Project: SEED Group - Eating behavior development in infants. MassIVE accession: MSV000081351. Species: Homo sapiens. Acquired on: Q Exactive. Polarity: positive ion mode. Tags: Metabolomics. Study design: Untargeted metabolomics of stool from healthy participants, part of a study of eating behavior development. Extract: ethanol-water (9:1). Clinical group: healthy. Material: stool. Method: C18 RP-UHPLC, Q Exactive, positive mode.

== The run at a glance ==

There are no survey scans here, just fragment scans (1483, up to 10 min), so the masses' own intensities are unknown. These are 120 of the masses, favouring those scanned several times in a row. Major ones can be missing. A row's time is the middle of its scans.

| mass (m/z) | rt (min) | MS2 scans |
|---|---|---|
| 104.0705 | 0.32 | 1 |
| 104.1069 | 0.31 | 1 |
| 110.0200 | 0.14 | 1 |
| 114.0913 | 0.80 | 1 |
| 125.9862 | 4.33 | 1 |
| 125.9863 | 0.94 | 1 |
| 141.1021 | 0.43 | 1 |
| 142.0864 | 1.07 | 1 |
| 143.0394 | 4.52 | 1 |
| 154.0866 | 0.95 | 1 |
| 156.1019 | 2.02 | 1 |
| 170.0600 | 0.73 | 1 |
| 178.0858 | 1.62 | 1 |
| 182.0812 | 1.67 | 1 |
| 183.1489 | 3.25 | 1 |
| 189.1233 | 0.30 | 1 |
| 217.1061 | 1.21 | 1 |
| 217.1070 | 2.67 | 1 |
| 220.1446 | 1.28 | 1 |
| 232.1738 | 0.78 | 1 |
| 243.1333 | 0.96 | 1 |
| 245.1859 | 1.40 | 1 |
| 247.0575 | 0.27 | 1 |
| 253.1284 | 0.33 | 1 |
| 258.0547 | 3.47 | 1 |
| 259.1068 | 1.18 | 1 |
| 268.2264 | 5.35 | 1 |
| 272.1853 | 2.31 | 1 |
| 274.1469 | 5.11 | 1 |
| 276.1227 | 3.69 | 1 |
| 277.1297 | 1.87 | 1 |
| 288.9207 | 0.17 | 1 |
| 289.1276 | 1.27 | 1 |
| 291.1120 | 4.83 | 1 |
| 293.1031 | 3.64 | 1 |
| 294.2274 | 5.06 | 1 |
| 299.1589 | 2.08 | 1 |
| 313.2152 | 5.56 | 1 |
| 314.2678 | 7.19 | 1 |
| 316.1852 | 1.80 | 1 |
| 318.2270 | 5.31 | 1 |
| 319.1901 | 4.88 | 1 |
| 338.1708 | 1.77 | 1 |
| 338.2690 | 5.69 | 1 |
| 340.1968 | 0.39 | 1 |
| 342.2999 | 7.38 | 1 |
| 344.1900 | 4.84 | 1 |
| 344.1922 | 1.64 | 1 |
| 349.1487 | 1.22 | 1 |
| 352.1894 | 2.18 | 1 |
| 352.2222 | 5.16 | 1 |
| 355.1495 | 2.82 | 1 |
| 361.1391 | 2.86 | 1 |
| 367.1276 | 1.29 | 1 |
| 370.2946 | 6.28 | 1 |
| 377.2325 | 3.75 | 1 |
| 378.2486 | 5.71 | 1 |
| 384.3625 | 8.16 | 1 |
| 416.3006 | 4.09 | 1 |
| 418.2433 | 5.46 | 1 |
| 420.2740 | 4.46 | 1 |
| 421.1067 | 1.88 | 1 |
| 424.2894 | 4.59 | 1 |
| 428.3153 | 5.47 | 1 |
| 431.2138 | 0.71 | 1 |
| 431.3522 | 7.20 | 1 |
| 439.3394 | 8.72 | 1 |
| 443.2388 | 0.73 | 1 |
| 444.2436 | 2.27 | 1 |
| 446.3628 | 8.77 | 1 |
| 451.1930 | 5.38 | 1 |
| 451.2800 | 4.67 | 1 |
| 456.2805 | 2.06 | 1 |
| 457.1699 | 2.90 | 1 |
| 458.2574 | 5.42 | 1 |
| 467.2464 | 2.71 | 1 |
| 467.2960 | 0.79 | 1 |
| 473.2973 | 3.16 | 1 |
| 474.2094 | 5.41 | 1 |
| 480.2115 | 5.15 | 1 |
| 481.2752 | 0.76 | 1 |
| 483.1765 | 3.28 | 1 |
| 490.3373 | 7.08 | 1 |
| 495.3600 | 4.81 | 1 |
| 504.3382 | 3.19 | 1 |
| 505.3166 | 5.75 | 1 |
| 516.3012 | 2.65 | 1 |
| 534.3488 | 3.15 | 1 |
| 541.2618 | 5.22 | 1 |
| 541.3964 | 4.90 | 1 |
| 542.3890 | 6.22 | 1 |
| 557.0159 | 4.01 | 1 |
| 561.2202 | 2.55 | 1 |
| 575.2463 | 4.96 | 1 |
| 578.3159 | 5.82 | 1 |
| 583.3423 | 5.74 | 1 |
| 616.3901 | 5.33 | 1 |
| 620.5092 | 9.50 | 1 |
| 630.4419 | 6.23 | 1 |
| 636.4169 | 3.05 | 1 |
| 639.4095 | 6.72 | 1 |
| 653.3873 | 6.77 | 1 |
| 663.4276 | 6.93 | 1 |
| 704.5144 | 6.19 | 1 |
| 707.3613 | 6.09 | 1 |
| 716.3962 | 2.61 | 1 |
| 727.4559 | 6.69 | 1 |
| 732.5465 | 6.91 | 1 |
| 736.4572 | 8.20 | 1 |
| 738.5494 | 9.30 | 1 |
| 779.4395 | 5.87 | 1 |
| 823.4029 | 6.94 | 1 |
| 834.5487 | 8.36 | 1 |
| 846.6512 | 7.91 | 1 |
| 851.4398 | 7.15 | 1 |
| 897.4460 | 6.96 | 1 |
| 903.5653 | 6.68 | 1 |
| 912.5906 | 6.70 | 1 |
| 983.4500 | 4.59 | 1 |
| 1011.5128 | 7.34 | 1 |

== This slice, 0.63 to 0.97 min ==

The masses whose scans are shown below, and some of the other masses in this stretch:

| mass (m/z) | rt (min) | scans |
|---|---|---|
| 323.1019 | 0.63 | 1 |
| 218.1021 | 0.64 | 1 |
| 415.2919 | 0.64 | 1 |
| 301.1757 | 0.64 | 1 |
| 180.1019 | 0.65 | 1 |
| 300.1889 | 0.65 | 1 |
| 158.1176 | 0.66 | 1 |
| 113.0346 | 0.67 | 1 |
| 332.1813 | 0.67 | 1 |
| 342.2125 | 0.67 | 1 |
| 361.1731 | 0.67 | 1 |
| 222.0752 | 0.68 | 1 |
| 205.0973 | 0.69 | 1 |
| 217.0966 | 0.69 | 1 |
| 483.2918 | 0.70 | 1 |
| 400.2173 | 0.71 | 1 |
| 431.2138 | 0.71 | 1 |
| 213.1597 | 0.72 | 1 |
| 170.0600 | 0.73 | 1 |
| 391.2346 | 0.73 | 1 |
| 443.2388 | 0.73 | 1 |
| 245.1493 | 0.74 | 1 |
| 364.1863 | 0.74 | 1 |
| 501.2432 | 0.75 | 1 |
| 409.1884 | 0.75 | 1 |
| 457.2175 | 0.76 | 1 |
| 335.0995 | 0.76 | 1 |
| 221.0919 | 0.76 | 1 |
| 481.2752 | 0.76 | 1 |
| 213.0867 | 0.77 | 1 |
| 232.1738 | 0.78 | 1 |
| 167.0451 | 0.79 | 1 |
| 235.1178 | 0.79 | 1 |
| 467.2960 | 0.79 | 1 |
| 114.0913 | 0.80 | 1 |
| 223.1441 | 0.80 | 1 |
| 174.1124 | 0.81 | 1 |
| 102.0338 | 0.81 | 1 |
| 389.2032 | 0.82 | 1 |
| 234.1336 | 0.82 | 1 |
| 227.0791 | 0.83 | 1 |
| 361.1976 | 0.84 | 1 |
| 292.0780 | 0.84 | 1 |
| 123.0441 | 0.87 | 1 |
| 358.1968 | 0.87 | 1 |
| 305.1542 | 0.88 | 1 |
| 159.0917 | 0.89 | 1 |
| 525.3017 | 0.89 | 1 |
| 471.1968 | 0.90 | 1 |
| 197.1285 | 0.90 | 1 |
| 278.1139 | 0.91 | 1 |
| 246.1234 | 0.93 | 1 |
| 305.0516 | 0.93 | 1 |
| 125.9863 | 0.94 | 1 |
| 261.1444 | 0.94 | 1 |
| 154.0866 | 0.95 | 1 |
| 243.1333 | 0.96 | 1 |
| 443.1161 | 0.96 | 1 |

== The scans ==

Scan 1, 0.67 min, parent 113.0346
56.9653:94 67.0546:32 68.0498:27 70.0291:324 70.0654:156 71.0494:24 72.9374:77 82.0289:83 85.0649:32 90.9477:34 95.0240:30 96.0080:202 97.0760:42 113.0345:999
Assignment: Likely Uracil, O=c1cc[nH]c(=O)[nH]1 (C4H4N2O2, [M+H]+).
Peak assignments:
  70.0291 C3H4NO+ (loss of HNCO)
  95.0240 C4H3N2O+ (loss of H2O)
  96.0080 C4H2NO2+ (loss of NH3)
  113.0345 precursor
Possible structures for C4H4N2O2 [M+H]+ (probability):
  75% Uracil, O=c1cc[nH]c(=O)[nH]1
  25% none of these

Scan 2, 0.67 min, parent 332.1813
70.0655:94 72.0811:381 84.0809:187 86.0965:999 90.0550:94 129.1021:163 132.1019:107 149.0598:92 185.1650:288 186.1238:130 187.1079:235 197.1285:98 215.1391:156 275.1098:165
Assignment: Ion C14H26N3O6+, likely [M+H]+ of C14H25N3O6; structure open.
Peak assignments:
  70.0655 C4H8N+
  72.0811 C4H10N+
  84.0809 C5H10N+
  86.0965 C5H12N+
  90.0550 C3H8NO2+
  129.1021 C6H13N2O+
  132.1019 C6H14NO2+
  149.0598 C9H9O2+
  185.1650 C10H21N2O+
  186.1238 C8H16N3O2+
  187.1079 C8H15N2O3+
  197.1285 C10H17N2O2+
  215.1391 C10H19N2O3+
  275.1098 C10H17N3O6+•

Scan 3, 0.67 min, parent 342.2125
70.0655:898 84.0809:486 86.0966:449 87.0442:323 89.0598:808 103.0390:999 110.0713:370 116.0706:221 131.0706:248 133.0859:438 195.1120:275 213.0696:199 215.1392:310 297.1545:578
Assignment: Formula candidates: C14H32NO8+, score 0.23. Mass differences fit C2H7N to 297.1545. Fragments with one fitting formula: 131.0706 C6H11O3+, 116.0706 C5H10NO2+, 110.0713 C5H8N3+, 103.0390 C4H7O3+, 89.0598 C4H9O2+, 87.0442 C4H7O2+, 86.0966 C5H12N+, 84.0809 C5H10N+, 70.0655 C4H8N+. Possible markers: 110.0713 (histidine immonium), 89.0598 (polyethylene glycol unit), 86.0966 (leucine or isoleucine immonium).

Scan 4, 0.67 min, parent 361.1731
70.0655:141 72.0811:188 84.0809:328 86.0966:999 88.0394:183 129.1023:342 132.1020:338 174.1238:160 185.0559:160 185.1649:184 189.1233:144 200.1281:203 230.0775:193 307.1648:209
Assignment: Ion formula probably C14H25N4O7+.
Peak assignments:
  70.0655 C4H8N+
  72.0811 C4H10N+
  84.0809 C5H10N+
  86.0966 C5H12N+
  88.0394 C3H6NO2+
  129.1023 C6H13N2O+
  132.1020 C6H14NO2+
  174.1238 C7H16N3O2+
  185.0559 C7H9N2O4+
  185.1649 C10H21N2O+
  189.1233 C8H17N2O3+
  200.1281 C10H18NO3+
  230.0775 C8H12N3O5+

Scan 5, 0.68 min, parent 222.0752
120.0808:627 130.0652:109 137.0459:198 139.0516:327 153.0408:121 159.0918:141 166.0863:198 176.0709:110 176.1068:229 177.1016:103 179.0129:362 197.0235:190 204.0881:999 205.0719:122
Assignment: Ion formula probably C11H12NO4+. A better scan would help confirm this. Some main peaks are unassigned, so the spectrum may be mixed.

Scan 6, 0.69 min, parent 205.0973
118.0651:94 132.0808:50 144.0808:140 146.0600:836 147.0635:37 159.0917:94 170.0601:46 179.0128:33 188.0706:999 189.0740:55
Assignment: Tryptophan, C11H12N2O2, [M+H]+, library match (level 2). SMILES NC(Cc1c[nH]c2ccccc12)C(=O)O Alternative with the same formula: O=C(O)CNCc1c[nH]c2ccccc12. Belongs to Organoheterocyclic compounds > Indoles and derivatives.
Peak assignments:
  118.0651 C8H8N+ (loss of C3H5NO2)
  132.0808 C9H10N+ (loss of C2H3NO2)
  144.0808 C10H10N+ (loss of CH3NO2)
  146.0600 C9H8NO+ (loss of C2H5NO)
  159.0917 C10H11N2+ (loss of CH2O2)
  170.0601 C11H8NO+ (loss of H2O + NH3)
  188.0706 C11H10NO2+ (loss of NH3)

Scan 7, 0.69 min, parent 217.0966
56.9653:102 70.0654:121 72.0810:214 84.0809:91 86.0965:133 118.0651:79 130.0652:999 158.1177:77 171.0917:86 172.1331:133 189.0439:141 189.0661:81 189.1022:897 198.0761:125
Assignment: Formula candidates: C12H13N2O2+, score 0.79. If right, neutral C12H12N2O2, [M+H]+. Assuming C12H13N2O2+: assigned ions: 189.1022 C11H13N2O+, 189.0661 C10H9N2O2+, 171.0917 C11H11N2+, 130.0652 C9H8N+, 118.0651 C8H8N+, 70.0654 C4H8N+. Mass differences fit CO to 189.1022.

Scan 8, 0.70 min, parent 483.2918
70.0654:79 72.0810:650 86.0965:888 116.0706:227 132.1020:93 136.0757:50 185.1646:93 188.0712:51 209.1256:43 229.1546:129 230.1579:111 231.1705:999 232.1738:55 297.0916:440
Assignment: Formula candidates: C21H43N2O10+, score 0.12. Fragments with one fitting formula: 132.1020 C6H14NO2+, 116.0706 C5H10NO2+, 86.0965 C5H12N+, 72.0810 C4H10N+, 70.0654 C4H8N+. Possible markers: 86.0965 (leucine or isoleucine immonium).

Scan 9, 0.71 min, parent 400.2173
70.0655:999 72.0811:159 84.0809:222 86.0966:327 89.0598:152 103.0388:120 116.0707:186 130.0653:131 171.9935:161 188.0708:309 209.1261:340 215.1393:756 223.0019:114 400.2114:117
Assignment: Ion formula probably C16H34NO10+. This ion alone may not settle the call.
Peak assignments:
  70.0655 C4H8N+
  72.0811 C4H10N+
  84.0809 C5H10N+
  86.0966 C5H12N+
  89.0598 C4H9O2+
  103.0388 C4H7O3+
  116.0707 C5H10NO2+
  130.0653 C9H8N+
  188.0708 C11H10NO2+

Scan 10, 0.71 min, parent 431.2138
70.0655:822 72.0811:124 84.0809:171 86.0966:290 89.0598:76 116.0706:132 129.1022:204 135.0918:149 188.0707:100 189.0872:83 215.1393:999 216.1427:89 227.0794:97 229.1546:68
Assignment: Ion formula probably C18H31N4O8+. A better scan would help confirm this.
Peak assignments:
  70.0655 C4H8N+
  72.0811 C4H10N+
  84.0809 C5H10N+
  86.0966 C5H12N+
  89.0598 C4H9O2+
  116.0706 C5H10NO2+
  129.1022 C6H13N2O+
  135.0918 C8H11N2+
  188.0707 C11H10NO2+
  189.0872 C7H13N2O4+
  215.1393 C10H19N2O3+
  229.1546 C11H21N2O3+

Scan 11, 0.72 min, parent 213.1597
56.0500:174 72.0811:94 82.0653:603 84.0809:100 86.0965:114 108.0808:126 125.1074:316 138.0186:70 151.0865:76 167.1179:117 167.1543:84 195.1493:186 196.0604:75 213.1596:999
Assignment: Composition C11H21N2O2+; not identified further.
Peak assignments:
  56.0500 C3H6N+
  72.0811 C4H10N+
  82.0653 C5H8N+
  84.0809 C5H10N+
  86.0965 C5H12N+
  108.0808 C7H10N+
  125.1074 C7H13N2+ (loss of C4H8O2)
  151.0865 C8H11N2O+
  167.1179 C9H15N2O+ (loss of C2H6O)
  167.1543 C10H19N2+ (loss of CH2O2)
  195.1493 C11H19N2O+ (loss of H2O)
  213.1596 precursor

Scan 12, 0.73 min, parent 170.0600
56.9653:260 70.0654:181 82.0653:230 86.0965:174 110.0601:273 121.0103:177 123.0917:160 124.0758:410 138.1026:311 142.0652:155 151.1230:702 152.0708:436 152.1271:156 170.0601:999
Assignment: Ion formula probably C11H8NO+. A better scan would help confirm this.

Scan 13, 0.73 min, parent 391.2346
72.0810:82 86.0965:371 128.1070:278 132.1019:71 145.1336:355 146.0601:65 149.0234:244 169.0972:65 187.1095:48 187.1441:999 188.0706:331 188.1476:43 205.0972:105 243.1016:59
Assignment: Ion formula probably C20H31N4O4+.
Peak assignments:
  72.0810 C4H10N+
  86.0965 C5H12N+
  128.1070 C7H14NO+
  132.1019 C6H14NO2+
  145.1336 C7H17N2O+
  146.0601 C9H8NO+
  149.0234 C8H5O3+
  169.0972 C8H13N2O2+
  187.1441 C9H19N2O2+
  188.0706 C11H10NO2+
  205.0972 C11H13N2O2+
  243.1016 C15H15O3+

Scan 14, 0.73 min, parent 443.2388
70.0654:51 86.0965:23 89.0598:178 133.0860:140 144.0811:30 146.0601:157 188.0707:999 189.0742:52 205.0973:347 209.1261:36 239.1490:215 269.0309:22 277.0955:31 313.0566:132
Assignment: Formula candidates: C21H35N2O8+, score 0.32. Fragments with one fitting formula: 89.0598 C4H9O2+, 70.0654 C4H8N+. Possible markers: 89.0598 (polyethylene glycol unit).

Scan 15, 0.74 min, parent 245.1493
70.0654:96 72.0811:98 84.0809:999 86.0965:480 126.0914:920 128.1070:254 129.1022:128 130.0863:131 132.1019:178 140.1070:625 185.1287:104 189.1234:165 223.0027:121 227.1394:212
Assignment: Ion C11H21N2O4+, likely [M+H]+ of C11H20N2O4; structure open. Likely class: Carboxylic acids and derivatives.
Peak assignments:
  70.0654 C4H8N+
  72.0811 C4H10N+
  84.0809 C5H10N+
  86.0965 C5H12N+
  126.0914 C7H12NO+
  128.1070 C7H14NO+
  129.1022 C6H13N2O+
  130.0863 C6H12NO2+
  132.1019 C6H14NO2+
  140.1070 C8H14NO+
  185.1287 C9H17N2O2+ (loss of C2H4O2)
  189.1234 C8H17N2O3+ (loss of C3H4O)
  227.1394 C11H19N2O3+ (loss of H2O)

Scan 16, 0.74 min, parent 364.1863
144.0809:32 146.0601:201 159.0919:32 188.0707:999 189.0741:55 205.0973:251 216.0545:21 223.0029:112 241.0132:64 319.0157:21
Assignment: Ion formula probably C18H26N3O5+.
Peak assignments:
  146.0601 C9H8NO+
  188.0707 C11H10NO2+
  205.0973 C11H13N2O2+

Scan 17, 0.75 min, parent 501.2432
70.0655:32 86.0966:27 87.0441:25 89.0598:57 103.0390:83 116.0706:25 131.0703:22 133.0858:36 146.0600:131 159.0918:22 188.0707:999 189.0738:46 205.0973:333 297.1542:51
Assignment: Formula candidates: C23H37N2O10+, score 0.46. Fragments with one fitting formula: 103.0390 C4H7O3+, 89.0598 C4H9O2+.

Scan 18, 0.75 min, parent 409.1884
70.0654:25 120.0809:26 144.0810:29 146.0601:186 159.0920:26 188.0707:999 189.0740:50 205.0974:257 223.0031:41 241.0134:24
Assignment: Elutes with scan 6, and the two masses fit one molecule, C11H12N2O2, as [M+H]+ there and [2M+H]+ here. The ion is then C22H25N4O4+.
Peak assignments:
  146.0601 C9H8NO+
  188.0707 C11H10NO2+
  205.0974 C11H13N2O2+

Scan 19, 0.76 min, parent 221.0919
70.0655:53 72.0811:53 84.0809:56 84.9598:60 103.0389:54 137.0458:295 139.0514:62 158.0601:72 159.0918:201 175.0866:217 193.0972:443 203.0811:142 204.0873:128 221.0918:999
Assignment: Ion C11H13N2O3+, likely [M+H]+ of C11H12N2O3; structure open.
Peak assignments:
  70.0655 C4H8N+
  84.0809 C5H10N+
  103.0389 C4H7O3+
  158.0601 C10H8NO+ (loss of CH5NO2)
  159.0918 C10H11N2+ (loss of CH2O3)
  175.0866 C10H11N2O+ (loss of CH2O2)
  193.0972 C10H13N2O2+ (loss of CO)
  203.0811 C11H11N2O2+ (loss of H2O)
  221.0918 precursor

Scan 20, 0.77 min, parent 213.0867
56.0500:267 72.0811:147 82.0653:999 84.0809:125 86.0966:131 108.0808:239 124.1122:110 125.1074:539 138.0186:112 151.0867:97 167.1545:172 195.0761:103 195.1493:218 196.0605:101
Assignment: Composition C9H13N2O4+; not identified further.
Peak assignments:
  56.0500 C3H6N+
  72.0811 C4H10N+
  82.0653 C5H8N+
  84.0809 C5H10N+
  108.0808 C7H10N+
  125.1074 C7H13N2+ (loss of C2O4)
  138.0186 C6H4NO3+ (loss of C3H9NO)
  151.0867 C8H11N2O+ (loss of CH2O3)
  195.0761 C9H11N2O3+ (loss of H2O)
  196.0605 C9H10NO4+ (loss of NH3)

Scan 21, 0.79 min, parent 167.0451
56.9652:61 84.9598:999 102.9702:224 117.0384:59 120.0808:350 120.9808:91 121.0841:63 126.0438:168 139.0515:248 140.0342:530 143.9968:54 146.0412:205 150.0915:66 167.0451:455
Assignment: Reads as calcium adduct ion (CaCH11N4O3+).

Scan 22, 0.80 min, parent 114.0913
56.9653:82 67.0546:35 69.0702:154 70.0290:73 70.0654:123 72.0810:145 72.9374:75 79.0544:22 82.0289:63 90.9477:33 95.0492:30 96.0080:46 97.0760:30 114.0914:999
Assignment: Composition C6H12NO+; not identified further.
Peak assignments:
  67.0546 C5H7+ (loss of CH5NO)
  69.0702 C5H9+ (loss of CH3NO)
  70.0290 C3H4NO+ (loss of C3H8)
  70.0654 C4H8N+ (loss of C2H4O)
  72.0810 C4H10N+ (loss of C2H2O)
  79.0544 C6H7+ (loss of H2O + NH3)
  114.0914 precursor

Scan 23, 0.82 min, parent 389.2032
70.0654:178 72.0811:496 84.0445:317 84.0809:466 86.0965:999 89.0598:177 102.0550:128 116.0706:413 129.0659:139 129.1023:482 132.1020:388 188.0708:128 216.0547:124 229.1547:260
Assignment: Ion C16H29N4O7+, likely [M+H]+ of C16H28N4O7; structure open.
Peak assignments:
  70.0654 C4H8N+
  72.0811 C4H10N+
  84.0445 C4H6NO+
  84.0809 C5H10N+
  86.0965 C5H12N+
  89.0598 C4H9O2+
  102.0550 C4H8NO2+
  116.0706 C5H10NO2+
  129.0659 C5H9N2O2+
  129.1023 C6H13N2O+
  132.1020 C6H14NO2+
  188.0708 C11H10NO2+
  229.1547 C11H21N2O3+
Possible structures for C16H28N4O7 [M+H]+ (probability):
  6% Gln-Glu-Ile, CCC(C)C(NC(=O)C(CCC(=O)O)NC(=O)C(N)CCC(N)=O)C(=O)O
  4% Glu-Gln-Ile, CCC(C)C(NC(=O)C(CCC(N)=O)NC(=O)C(N)CCC(=O)O)C(=O)O
  90% none of these

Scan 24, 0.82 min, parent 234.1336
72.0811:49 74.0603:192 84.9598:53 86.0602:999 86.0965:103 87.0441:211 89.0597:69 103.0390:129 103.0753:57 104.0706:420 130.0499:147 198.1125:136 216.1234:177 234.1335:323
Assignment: Level 3: C10H19NO5 | [M+H]+ | Hopantenic acid or isomer | CC(C)(CO)C(O)C(=O)NCCCC(=O)O. (Organic acids and derivatives / Carboxylic acids and derivatives).
Peak assignments:
  86.0602 C4H8NO+
  87.0441 C4H7O2+
  103.0753 C5H11O2+
  104.0706 C4H10NO2+
  130.0499 C5H8NO3+
  198.1125 C10H16NO3+ (loss of 2 H2O)
  216.1234 C10H18NO4+ (loss of H2O)
  234.1335 precursor

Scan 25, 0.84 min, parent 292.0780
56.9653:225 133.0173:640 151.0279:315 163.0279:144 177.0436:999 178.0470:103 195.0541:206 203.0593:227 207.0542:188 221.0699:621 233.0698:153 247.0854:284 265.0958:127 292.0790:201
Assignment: Unassigned.

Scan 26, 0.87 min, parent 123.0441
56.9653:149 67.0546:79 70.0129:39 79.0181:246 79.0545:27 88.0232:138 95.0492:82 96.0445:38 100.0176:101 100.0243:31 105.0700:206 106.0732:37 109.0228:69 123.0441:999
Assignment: Ion C7H7O2+, likely [M+H]+ of C7H6O2; structure open.

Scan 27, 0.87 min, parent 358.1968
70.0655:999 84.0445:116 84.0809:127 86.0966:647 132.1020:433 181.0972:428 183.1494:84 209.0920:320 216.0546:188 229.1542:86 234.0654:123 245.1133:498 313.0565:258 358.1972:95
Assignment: Ion C16H28N3O6+, likely [M+H]+ of C16H27N3O6; structure open.
Peak assignments:
  70.0655 C4H8N+
  84.0445 C4H6NO+
  84.0809 C5H10N+
  86.0966 C5H12N+
  132.1020 C6H14NO2+
  181.0972 C9H13N2O2+
  183.1494 C10H19N2O+
  209.0920 C10H13N2O3+
  229.1542 C11H21N2O3+
  245.1133 C10H17N2O5+
  358.1972 precursor

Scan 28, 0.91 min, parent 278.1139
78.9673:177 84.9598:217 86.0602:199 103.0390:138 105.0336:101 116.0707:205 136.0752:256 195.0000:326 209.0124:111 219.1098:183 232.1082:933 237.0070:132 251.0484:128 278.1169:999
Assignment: Ion formula probably C13H16N3O4+.
Peak assignments:
  86.0602 C4H8NO+
  103.0390 C4H7O3+
  105.0336 C7H5O+
  116.0707 C5H10NO2+
  136.0752 C8H10NO+
  232.1082 C12H14N3O2+ (loss of CH2O2)
  278.1169 precursor

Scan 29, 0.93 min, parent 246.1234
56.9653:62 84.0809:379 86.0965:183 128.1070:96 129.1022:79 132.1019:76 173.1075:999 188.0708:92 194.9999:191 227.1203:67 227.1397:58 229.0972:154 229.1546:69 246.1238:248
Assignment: Ion formula probably C13H16N3O2+.
Peak assignments:
  84.0809 C5H10N+
  86.0965 C5H12N+
  173.1075 C11H13N2+ (loss of C2H3NO2)
  188.0708 C11H10NO2+ (loss of C2H6N2)
  229.0972 C13H13N2O2+ (loss of NH3)
  246.1238 precursor

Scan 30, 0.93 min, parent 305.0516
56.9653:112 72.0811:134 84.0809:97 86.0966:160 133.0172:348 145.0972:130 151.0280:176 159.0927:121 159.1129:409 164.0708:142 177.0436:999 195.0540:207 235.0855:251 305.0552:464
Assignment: Fragments with one fitting formula: 145.0972 C6H13N2O2+, 86.0966 C5H12N+, 84.0809 C5H10N+, 72.0811 C4H10N+. Possible markers: 86.0966 (leucine or isoleucine immonium).

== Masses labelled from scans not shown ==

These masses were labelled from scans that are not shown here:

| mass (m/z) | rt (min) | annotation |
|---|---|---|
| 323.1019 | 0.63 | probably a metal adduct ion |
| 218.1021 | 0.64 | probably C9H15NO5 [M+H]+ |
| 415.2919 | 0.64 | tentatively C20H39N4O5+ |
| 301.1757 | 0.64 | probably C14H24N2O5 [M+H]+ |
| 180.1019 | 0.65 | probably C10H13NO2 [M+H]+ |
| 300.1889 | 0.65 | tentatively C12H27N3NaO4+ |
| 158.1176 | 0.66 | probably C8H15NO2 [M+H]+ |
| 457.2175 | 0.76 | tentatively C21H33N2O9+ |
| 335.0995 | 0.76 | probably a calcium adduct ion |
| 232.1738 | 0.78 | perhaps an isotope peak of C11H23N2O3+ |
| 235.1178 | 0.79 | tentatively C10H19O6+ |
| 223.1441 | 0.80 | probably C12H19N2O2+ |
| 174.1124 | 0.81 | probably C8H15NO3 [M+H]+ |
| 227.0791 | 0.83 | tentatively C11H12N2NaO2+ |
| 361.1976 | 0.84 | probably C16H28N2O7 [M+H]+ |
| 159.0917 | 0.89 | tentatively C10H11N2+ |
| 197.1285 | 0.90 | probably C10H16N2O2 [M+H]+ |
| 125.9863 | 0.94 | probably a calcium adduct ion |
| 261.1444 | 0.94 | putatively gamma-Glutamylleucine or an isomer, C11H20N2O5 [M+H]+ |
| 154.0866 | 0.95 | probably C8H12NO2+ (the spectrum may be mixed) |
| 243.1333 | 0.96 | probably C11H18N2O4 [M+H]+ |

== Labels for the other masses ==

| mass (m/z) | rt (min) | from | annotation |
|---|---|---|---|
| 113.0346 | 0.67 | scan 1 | likely Uracil, C4H4N2O2 [M+H]+ |
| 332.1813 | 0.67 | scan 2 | probably C14H25N3O6 [M+H]+ |
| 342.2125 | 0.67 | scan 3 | unlabelled |
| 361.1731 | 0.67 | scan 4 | tentatively C14H25N4O7+ |
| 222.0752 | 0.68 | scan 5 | tentatively C11H12NO4+ (the spectrum may be mixed) |
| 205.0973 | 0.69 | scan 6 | putatively Tryptophan or an isomer, C11H12N2O2 [M+H]+ |
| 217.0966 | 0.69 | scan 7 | unlabelled |
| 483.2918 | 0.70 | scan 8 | unlabelled |
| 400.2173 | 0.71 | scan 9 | tentatively C16H34NO10+ |
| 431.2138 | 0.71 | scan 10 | tentatively C18H31N4O8+ |
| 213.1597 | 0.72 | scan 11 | C11H21N2O2+ |
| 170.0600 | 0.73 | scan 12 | tentatively C11H8NO+ |
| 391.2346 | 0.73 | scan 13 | tentatively C20H31N4O4+ |
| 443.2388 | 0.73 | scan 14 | unlabelled |
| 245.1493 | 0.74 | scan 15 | probably C11H20N2O4 [M+H]+ |
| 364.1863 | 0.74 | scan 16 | tentatively C18H26N3O5+ |
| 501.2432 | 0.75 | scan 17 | unlabelled |
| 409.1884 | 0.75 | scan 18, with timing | probably [2M+H]+ of the molecule that gives 205.0973 (putatively Tryptophan or an isomer) |
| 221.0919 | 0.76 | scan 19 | probably C11H12N2O3 [M+H]+ |
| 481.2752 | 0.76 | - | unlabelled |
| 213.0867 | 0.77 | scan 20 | C9H13N2O4+ |
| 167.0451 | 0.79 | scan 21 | probably a calcium adduct ion |
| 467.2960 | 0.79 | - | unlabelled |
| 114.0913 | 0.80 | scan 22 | C6H12NO+ |
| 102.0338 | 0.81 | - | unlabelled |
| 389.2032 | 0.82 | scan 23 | probably C16H28N4O7 [M+H]+ |
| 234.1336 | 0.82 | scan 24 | tentatively Hopantenic acid or an isomer, C10H19NO5 [M+H]+ |
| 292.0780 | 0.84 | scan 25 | unlabelled |
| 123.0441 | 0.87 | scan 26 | probably C7H6O2 [M+H]+ |
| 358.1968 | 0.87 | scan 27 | probably C16H27N3O6 [M+H]+ |
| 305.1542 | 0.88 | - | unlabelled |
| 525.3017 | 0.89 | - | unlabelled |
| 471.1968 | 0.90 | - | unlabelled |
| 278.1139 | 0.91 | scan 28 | tentatively C13H16N3O4+ |
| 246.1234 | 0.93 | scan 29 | tentatively C13H16N3O2+ |
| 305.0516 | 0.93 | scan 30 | unlabelled |
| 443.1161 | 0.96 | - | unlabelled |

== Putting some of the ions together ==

- At 0.69 min, 2 masses probably come from one molecule, putatively Tryptophan or an isomer (C11H12N2O2): 205.0973 [M+H]+ and 409.1884 [2M+H]+.